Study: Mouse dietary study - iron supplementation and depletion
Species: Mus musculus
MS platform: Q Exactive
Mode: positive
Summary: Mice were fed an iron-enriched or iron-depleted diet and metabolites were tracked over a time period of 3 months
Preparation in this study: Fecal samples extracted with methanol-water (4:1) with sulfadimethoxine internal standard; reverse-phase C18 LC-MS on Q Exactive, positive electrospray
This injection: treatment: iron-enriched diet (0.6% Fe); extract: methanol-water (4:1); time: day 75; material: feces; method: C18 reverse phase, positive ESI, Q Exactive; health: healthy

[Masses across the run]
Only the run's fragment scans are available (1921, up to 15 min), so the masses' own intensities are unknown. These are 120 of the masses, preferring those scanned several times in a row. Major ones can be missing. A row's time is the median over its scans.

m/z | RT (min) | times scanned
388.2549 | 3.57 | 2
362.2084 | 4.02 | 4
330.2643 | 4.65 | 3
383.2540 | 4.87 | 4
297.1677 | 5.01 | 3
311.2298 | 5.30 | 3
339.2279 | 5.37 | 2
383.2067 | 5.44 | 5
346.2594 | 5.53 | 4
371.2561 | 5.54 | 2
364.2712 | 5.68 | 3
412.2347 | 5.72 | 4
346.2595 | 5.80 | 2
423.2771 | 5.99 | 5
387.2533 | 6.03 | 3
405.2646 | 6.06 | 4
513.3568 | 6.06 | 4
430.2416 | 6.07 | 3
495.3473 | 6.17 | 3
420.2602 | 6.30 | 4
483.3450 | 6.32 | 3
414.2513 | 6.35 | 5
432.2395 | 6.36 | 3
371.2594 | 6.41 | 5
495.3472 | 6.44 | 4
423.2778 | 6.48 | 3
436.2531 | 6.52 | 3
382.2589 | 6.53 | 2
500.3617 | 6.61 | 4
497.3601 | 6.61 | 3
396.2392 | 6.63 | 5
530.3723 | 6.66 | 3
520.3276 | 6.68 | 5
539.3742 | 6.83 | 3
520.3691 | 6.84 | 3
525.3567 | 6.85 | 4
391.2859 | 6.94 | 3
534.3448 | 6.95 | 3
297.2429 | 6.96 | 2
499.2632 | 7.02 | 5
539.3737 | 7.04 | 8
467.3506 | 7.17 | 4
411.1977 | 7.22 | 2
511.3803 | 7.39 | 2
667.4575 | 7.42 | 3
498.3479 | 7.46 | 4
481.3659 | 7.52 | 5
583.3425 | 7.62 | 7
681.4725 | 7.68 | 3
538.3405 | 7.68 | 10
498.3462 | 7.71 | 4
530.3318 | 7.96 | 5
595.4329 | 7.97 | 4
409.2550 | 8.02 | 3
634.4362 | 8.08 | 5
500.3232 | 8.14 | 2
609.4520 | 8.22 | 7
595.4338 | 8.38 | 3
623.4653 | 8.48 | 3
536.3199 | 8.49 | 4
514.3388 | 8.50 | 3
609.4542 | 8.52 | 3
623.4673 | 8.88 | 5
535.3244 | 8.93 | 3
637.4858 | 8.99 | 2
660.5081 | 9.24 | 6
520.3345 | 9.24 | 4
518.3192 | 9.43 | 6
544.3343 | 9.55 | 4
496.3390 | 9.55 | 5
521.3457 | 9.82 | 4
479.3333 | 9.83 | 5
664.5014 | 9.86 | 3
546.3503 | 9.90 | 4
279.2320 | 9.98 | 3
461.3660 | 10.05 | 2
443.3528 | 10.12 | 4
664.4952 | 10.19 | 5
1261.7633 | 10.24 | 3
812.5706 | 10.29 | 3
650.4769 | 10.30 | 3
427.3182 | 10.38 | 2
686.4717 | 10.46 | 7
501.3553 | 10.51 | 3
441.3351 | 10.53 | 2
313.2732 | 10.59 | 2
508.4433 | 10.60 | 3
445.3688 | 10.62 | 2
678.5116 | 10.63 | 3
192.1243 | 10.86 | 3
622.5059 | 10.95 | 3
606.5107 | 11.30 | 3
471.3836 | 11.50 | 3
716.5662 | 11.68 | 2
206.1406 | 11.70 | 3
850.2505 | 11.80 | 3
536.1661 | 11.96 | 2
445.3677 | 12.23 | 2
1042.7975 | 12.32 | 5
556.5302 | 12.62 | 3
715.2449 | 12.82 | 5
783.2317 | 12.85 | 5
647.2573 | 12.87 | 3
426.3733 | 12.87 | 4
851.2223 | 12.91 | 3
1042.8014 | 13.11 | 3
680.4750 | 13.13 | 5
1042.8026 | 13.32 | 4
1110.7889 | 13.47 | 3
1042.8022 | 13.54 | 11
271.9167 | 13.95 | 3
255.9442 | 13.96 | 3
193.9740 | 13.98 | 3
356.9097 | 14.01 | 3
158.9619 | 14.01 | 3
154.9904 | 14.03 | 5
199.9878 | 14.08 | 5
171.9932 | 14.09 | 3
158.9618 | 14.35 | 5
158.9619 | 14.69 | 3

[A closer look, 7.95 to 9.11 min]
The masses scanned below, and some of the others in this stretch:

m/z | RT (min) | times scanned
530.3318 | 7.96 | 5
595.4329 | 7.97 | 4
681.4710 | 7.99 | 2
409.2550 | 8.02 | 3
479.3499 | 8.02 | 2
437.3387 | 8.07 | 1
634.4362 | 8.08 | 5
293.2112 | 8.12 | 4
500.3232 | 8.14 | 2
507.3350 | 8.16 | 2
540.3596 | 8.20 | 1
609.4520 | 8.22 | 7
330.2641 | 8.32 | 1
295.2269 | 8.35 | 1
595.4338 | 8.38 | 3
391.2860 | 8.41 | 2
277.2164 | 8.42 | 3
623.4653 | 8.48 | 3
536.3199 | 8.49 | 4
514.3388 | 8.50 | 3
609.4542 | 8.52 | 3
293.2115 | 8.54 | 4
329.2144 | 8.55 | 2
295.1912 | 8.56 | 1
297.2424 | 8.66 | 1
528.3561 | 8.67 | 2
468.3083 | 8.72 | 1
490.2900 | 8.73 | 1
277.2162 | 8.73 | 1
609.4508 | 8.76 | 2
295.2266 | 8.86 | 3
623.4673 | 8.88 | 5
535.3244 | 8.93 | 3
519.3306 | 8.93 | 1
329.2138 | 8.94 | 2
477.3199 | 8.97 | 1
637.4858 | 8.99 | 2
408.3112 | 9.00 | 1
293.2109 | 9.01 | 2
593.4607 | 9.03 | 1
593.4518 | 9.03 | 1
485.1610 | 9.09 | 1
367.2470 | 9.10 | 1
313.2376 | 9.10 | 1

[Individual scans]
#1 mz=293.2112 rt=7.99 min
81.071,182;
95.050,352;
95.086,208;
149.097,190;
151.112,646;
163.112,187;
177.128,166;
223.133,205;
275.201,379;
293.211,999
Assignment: The ion is C18H29O3+. (p = 1.00).
Fragment ions: 293.211: C18H29O3+ (precursor); 275.201: C18H27O2+; 223.133: C13H19O3+; 177.128: C12H17O+; 163.112: C11H15O+; 151.112: C10H15O+; 149.097: C10H13O+; 95.086: C7H11+; 95.050: C6H7O+; 81.071: C6H9+

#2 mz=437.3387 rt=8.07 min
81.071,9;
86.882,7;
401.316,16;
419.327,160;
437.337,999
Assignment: Ion formula probably C25H45N2O4+. (p = 0.90).
Fragment ions: 437.337: C25H45N2O4+ (precursor); 419.327: C25H43N2O3+; 81.071: C6H9+
Possible structures for C25H44N2O4 [M+H]+ (probability): CCNCC(O)(CCCCCC1CCC2C(C=CN3C(C)C(O)CCC23)C1)CC(=O)O (23%); CCNCC(O)(CCCCCC1CCC2C(CC=[N+]3C(C)C(O)CCC23)C1)CC(=O)[O-] (10%); 2-(2-methyl-4-nitroanilino)octadecane-1,3-diol, CCCCCCCCCCCCCCCC(O)C(CO)Nc1ccc([N+](=O)[O-])cc1C (3%); none of these (64%)

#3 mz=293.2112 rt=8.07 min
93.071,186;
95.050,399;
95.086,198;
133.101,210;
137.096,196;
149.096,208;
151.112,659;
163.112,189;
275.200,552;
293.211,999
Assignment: The ion is C18H29O3+. (p = 1.00).
Fragment ions: 293.211: C18H29O3+ (precursor); 163.112: C11H15O+; 151.112: C10H15O+; 149.096: C10H13O+; 137.096: C9H13O+; 133.101: C10H13+; 95.086: C7H11+; 95.050: C6H7O+; 93.071: C7H9+

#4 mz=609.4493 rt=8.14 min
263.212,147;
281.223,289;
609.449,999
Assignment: Ranked ion formulas (unconfirmed): C34H61N2O7+ 0.44. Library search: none.

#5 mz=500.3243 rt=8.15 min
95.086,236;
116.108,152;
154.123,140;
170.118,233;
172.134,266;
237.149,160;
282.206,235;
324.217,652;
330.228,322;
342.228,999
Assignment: Small ions: 154.123 C9H16NO+, 116.108 C6H14NO+, 95.086 C7H11+. Ranked ion formulas (unconfirmed): C26H46NO8+ 0.11. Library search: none.

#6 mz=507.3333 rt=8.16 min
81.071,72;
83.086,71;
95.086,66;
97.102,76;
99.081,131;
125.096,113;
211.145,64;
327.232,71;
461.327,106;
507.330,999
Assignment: Small ions: 99.081 C6H11O+, 97.102 C7H13+, 95.086 C7H11+, 83.086 C6H11+, 81.071 C6H9+. No formula scored well. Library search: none.

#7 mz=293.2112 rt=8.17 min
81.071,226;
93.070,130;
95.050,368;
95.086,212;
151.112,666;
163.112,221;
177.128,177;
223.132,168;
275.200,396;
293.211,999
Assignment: The ion is C18H29O3+. (p = 1.00).
Fragment ions: 293.211: C18H29O3+ (precursor); 177.128: C12H17O+; 163.112: C11H15O+; 151.112: C10H15O+; 95.086: C7H11+; 95.050: C6H7O+; 93.070: C7H9+; 81.071: C6H9+

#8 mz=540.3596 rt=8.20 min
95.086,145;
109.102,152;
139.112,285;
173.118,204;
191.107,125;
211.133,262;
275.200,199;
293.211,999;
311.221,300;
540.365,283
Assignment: Small ions: 173.118 C9H17O3+, 109.102 C8H13+, 95.086 C7H11+. No formula scored well. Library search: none.

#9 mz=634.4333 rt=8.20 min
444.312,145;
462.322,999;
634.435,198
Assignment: Ranked ion formulas (unconfirmed): C36H60NO8+ 0.27. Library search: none.

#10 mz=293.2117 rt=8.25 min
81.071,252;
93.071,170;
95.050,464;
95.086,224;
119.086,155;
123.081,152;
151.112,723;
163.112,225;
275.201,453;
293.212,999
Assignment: The ion is C18H29O3+. (p = 1.00).
Fragment ions: 293.212: C18H29O3+ (precursor); 275.201: C18H27O2+; 163.112: C11H15O+; 151.112: C10H15O+; 123.081: C8H11O+; 119.086: C9H11+; 95.086: C7H11+; 95.050: C6H7O+; 93.071: C7H9+; 81.071: C6H9+

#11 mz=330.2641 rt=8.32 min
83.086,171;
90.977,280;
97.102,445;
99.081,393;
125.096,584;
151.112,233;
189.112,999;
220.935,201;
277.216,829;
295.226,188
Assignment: Likely formula C18H32O4 ([M+NH4]+, ion C18H36NO4+). (p = 0.96).
Fragment ions: 277.216: C18H29O2+; 189.112: C9H17O4+; 151.112: C10H15O+; 125.096: C8H13O+; 99.081: C6H11O+; 97.102: C7H13+; 83.086: C6H11+

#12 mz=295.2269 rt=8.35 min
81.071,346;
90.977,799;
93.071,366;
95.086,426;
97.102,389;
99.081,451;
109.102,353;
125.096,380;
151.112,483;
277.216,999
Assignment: The ion is C18H31O3+. (p = 1.00).
Fragment ions: 277.216: C18H29O2+; 151.112: C10H15O+; 125.096: C8H13O+; 109.102: C8H13+; 99.081: C6H11O+; 97.102: C7H13+; 95.086: C7H11+; 93.071: C7H9+; 81.071: C6H9+

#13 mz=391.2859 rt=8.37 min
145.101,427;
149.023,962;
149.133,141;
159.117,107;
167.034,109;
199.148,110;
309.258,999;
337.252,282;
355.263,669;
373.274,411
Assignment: Neutral formula C24H38O4 ([M+H]+); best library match 12-Ketolithocholic acid, SMILES CC(CCC(=O)O)C1CCC2C3CCC4CC(O)CCC4(C)C3CC(=O)C12C.
Fragment ions: 373.274: C24H37O3+; 355.263: C24H35O2+; 337.252: C24H33O+; 309.258: C23H33+; 199.148: C15H19+; 167.034: C8H7O4+; 159.117: C12H15+; 149.133: C11H17+; 149.023: C8H5O3+; 145.101: C11H13+

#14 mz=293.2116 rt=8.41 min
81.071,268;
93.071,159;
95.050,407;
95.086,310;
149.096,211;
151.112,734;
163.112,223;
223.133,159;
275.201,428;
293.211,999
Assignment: The ion is C18H29O3+. (p = 1.00).
Fragment ions: 293.211: C18H29O3+ (precursor); 275.201: C18H27O2+; 223.133: C13H19O3+; 163.112: C11H15O+; 151.112: C10H15O+; 149.096: C10H13O+; 95.086: C7H11+; 95.050: C6H7O+; 93.071: C7H9+; 81.071: C6H9+

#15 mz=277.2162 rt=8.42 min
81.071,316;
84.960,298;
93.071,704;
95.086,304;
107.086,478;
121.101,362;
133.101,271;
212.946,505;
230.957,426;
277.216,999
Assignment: The ion is C18H29O2+. (p = 1.00).
Fragment ions: 277.216: C18H29O2+ (precursor); 133.101: C10H13+; 121.101: C9H13+; 107.086: C8H11+; 95.086: C7H11+; 93.071: C7H9+; 81.071: C6H9+

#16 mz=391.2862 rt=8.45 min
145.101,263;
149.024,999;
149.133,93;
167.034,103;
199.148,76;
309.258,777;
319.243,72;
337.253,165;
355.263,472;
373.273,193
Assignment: 12-Ketolithocholic acid, C24H38O4, [M+H]+, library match (level 2). SMILES C1CC(O)CC2CCC3C(CC(=O)C4(C)C(C(C)CCC(=O)O)CCC34)C12C.
Fragment ions: 355.263: C24H35O2+; 337.253: C24H33O+; 319.243: C24H31+; 309.258: C23H33+; 199.148: C15H19+; 167.034: C8H7O4+; 149.133: C11H17+; 149.024: C8H5O3+; 145.101: C11H13+

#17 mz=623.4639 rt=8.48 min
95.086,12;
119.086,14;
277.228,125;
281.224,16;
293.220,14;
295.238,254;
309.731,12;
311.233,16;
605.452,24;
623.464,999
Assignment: Level 4: C35H62N2O7 | [M+H]+.
Fragment ions: 623.464: C35H63N2O7+ (precursor); 311.233: C17H31N2O3+; 295.238: C17H31N2O2+; 281.224: C16H29N2O2+; 277.228: C17H29N2O+; 119.086: C9H11+; 95.086: C7H11+

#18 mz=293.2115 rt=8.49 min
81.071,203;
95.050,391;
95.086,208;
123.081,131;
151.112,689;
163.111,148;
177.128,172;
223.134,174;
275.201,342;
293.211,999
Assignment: The ion is C18H29O3+. (p = 1.00).
Fragment ions: 293.211: C18H29O3+ (precursor); 275.201: C18H27O2+; 223.134: C13H19O3+; 177.128: C12H17O+; 163.111: C11H15O+; 151.112: C10H15O+; 123.081: C8H11O+; 95.086: C7H11+; 95.050: C6H7O+; 81.071: C6H9+

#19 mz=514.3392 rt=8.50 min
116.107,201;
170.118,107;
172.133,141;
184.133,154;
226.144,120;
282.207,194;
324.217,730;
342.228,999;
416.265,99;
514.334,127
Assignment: Ranked ion formulas (unconfirmed): C27H48NO8+ 0.77. The first would be C27H47NO8 as [M+H]+. If C27H48NO8+: peaks explained: 416.265 C21H38NO7+, 342.228 C18H32NO5+, 324.217 C18H30NO4+, 282.207 C16H28NO3+, 226.144 C12H20NO3+, 184.133 C10H18NO2+, 172.133 C9H18NO2+, 170.118 C9H16NO2+, 116.107 C6H14NO+. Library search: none.

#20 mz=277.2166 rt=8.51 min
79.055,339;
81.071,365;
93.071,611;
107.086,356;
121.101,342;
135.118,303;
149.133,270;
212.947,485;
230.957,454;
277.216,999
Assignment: The ion is C18H29O2+. (p = 1.00).
Fragment ions: 277.216: C18H29O2+ (precursor); 149.133: C11H17+; 135.118: C10H15+; 121.101: C9H13+; 107.086: C8H11+; 93.071: C7H9+; 81.071: C6H9+; 79.055: C6H7+

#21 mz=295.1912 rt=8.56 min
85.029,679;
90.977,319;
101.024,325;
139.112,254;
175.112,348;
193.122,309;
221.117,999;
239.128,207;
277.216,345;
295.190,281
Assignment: The ion is C17H27O4+. (p = 0.99).
Fragment ions: 295.190: C17H27O4+ (precursor); 239.128: C13H19O4+; 221.117: C13H17O3+; 193.122: C12H17O2+; 175.112: C12H15O+; 139.112: C9H15O+; 101.024: C4H5O3+; 85.029: C4H5O2+

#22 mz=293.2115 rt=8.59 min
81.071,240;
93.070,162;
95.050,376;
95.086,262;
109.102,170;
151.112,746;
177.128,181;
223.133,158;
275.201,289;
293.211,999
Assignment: The ion is C18H29O3+. (p = 1.00).
Fragment ions: 293.211: C18H29O3+ (precursor); 275.201: C18H27O2+; 223.133: C13H19O3+; 177.128: C12H17O+; 151.112: C10H15O+; 109.102: C8H13+; 95.086: C7H11+; 95.050: C6H7O+; 93.070: C7H9+; 81.071: C6H9+

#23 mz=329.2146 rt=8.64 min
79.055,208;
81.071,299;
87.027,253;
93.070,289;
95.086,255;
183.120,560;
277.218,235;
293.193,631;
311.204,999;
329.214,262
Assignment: The ion is C18H33O3S+. (p = 0.91).
Fragment ions: 329.214: C18H33O3S+ (precursor); 311.204: C18H31O2S+; 277.218: C18H29O2+; 183.120: C11H19S+; 95.086: C7H11+; 93.070: C7H9+; 87.027: C4H7S+; 81.071: C6H9+; 79.055: C6H7+

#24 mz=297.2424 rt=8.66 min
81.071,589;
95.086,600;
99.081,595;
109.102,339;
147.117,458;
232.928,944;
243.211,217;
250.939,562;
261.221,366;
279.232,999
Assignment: The ion is C18H33O3+. (p = 1.00).
Fragment ions: 279.232: C18H31O2+; 243.211: C18H27+; 147.117: C11H15+; 109.102: C8H13+; 99.081: C6H11O+; 95.086: C7H11+; 81.071: C6H9+

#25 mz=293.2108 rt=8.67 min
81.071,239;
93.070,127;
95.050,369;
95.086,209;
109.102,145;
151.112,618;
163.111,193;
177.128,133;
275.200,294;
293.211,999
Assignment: The ion is C18H29O3+. (p = 1.00).
Fragment ions: 293.211: C18H29O3+ (precursor); 177.128: C12H17O+; 151.112: C10H15O+; 109.102: C8H13+; 95.086: C7H11+; 95.050: C6H7O+; 93.070: C7H9+; 81.071: C6H9+

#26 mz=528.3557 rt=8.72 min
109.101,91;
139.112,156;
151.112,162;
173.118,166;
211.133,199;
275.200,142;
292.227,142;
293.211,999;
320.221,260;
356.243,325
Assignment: Small ions: 109.101 C8H13+. No formula scored well. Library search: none.

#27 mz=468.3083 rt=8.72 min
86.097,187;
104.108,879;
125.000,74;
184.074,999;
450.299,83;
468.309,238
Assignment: Fragments are those of a lysophosphatidylcholine. Mass fits LPC 14:0, C22H46NO7P, as [M+H]+. The spectrum gives chain length, not branching or attachment site.
Fragment ions: 468.309: C22H47NO7P+ (precursor); 450.299: C22H45NO6P+; 184.074: C5H15NO4P+; 125.000: C2H6O4P+; 104.108: C5H14NO+; 86.097: C5H12N+

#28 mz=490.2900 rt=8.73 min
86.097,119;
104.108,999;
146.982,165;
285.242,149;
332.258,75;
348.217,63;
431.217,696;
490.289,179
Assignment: Appears at about the same time as scan 27, and together they fit one molecule, C22H46NO7P, as [M+H]+ there and [M+Na]+ here. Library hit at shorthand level: LPC 14:0 | C22H46NO7P | [M+Na]+.
Fragment ions: 490.289: C22H46NNaO7P+ (precursor); 431.217: C19H37NaO7P+; 285.242: C17H33O3+; 146.982: C2H5NaO4P+; 104.108: C5H14NO+; 86.097: C5H12N+

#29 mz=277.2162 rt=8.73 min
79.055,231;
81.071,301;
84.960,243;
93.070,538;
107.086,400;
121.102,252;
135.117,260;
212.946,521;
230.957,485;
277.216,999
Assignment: The ion is C18H29O2+. (p = 1.00).
Fragment ions: 277.216: C18H29O2+ (precursor); 135.117: C10H15+; 121.102: C9H13+; 107.086: C8H11+; 93.070: C7H9+; 81.071: C6H9+; 79.055: C6H7+

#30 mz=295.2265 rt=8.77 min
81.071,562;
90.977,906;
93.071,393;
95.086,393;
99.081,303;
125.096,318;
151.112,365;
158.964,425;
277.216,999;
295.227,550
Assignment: The ion is C18H31O3+. (p = 1.00).
Fragment ions: 295.227: C18H31O3+ (precursor); 277.216: C18H29O2+; 151.112: C10H15O+; 125.096: C8H13O+; 99.081: C6H11O+; 95.086: C7H11+; 93.071: C7H9+; 81.071: C6H9+

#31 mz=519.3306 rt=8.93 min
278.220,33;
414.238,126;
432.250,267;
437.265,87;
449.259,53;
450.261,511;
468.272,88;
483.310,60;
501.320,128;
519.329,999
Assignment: Neutral losses: H2O to 501.320, 2 H2O to 483.310. No formula scored well. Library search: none.

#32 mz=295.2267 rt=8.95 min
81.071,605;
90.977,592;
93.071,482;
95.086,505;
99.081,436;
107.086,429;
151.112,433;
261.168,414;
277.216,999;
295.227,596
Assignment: The ion is C18H31O3+. (p = 1.00).
Fragment ions: 295.227: C18H31O3+ (precursor); 277.216: C18H29O2+; 151.112: C10H15O+; 107.086: C8H11+; 99.081: C6H11O+; 95.086: C7H11+; 93.071: C7H9+; 81.071: C6H9+

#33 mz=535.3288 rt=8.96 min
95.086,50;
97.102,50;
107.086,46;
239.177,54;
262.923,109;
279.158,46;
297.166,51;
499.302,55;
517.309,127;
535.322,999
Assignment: Small ions: 107.086 C8H11+, 97.102 C7H13+, 95.086 C7H11+. No formula scored well. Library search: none.

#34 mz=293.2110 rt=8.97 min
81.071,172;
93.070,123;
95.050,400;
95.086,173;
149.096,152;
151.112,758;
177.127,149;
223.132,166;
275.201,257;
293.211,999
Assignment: The ion is C18H29O3+. (p = 1.00).
Fragment ions: 293.211: C18H29O3+ (precursor); 275.201: C18H27O2+; 151.112: C10H15O+; 149.096: C10H13O+; 95.086: C7H11+; 95.050: C6H7O+; 93.070: C7H9+; 81.071: C6H9+

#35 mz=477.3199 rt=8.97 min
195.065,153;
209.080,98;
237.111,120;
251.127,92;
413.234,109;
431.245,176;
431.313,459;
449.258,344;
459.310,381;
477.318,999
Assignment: Neutral losses: H2O to 459.310. No formula scored well. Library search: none.

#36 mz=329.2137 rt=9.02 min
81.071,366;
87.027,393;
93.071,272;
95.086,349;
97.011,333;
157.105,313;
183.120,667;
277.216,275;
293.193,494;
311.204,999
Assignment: The ion is C18H33O3S+. (p = 0.91).
Fragment ions: 311.204: C18H31O2S+; 277.216: C18H29O2+; 183.120: C11H19S+; 157.105: C9H17S+; 97.011: C5H5S+; 95.086: C7H11+; 93.071: C7H9+; 87.027: C4H7S+; 81.071: C6H9+

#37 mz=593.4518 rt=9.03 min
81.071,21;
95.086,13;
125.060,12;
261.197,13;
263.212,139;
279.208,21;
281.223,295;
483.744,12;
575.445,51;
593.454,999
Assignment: Small ions: 81.071 C6H9+. Ranked ion formulas (unconfirmed): C34H61N2O6+ 0.33. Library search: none.

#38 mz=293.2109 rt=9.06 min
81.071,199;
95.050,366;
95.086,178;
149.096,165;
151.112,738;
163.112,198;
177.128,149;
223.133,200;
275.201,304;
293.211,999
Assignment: The ion is C18H29O3+. (p = 1.00).
Fragment ions: 293.211: C18H29O3+ (precursor); 275.201: C18H27O2+; 223.133: C13H19O3+; 177.128: C12H17O+; 163.112: C11H15O+; 151.112: C10H15O+; 149.096: C10H13O+; 95.086: C7H11+; 95.050: C6H7O+; 81.071: C6H9+

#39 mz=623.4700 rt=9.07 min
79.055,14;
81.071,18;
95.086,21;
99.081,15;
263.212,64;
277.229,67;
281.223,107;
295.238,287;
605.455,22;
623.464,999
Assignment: Small ions: 99.081 C6H11O+, 95.086 C7H11+, 81.071 C6H9+. No formula scored well. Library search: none.

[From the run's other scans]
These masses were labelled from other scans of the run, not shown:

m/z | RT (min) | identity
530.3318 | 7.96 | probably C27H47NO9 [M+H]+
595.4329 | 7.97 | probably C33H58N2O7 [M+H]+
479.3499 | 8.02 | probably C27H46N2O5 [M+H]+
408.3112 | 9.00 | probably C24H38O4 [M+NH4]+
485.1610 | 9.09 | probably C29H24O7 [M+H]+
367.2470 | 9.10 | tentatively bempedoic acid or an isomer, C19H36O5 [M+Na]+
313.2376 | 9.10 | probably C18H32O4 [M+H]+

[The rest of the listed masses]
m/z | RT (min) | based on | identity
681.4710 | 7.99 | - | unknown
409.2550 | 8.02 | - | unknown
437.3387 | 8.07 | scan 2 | tentatively C25H45N2O4+
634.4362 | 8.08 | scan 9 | unknown
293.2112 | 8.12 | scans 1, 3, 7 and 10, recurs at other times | C18H29O3+ (perhaps background, or a peak's tail)
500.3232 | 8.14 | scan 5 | unknown
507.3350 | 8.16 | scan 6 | unknown
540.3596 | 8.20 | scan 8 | unknown
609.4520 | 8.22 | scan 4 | unknown
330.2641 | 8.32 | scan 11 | probably C18H32O4 [M+NH4]+
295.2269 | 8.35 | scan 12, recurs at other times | C18H31O3+ (perhaps background, or a peak's tail)
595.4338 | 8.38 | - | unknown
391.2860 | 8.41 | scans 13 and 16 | putatively 12-Ketolithocholic acid, C24H38O4 [M+H]+
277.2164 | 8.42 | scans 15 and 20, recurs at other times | C18H29O2+ (perhaps background, or a peak's tail)
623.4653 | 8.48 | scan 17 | probably C35H62N2O7 [M+H]+
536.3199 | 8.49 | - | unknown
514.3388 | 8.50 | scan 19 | unknown
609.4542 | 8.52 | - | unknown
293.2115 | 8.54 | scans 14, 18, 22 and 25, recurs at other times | C18H29O3+ (perhaps background, or a peak's tail)
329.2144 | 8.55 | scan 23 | C18H33O3S+
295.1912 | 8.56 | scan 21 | C17H27O4+
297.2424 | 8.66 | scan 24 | C18H33O3+
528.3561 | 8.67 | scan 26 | unknown
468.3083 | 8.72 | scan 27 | LPC 14:0, C22H46NO7P [M+H]+
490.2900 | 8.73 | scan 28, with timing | probably [M+Na]+ of the molecule that gives 468.3083 (LPC 14:0)
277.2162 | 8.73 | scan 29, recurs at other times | C18H29O2+ (perhaps background, or a peak's tail)
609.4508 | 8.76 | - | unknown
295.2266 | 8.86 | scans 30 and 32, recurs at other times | C18H31O3+ (perhaps background, or a peak's tail)
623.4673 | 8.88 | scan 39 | unknown
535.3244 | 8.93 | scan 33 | unknown
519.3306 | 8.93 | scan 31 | unknown
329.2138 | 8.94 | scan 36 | C18H33O3S+
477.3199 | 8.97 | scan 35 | unknown
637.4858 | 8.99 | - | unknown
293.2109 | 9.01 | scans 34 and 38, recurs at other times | C18H29O3+ (perhaps background, or a peak's tail)
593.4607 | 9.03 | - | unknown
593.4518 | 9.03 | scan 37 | unknown

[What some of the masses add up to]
- At 8.72 min, 2 masses probably come from one molecule, LPC 14:0 (C22H46NO7P): 468.3083 [M+H]+ and 490.2900 [M+Na]+.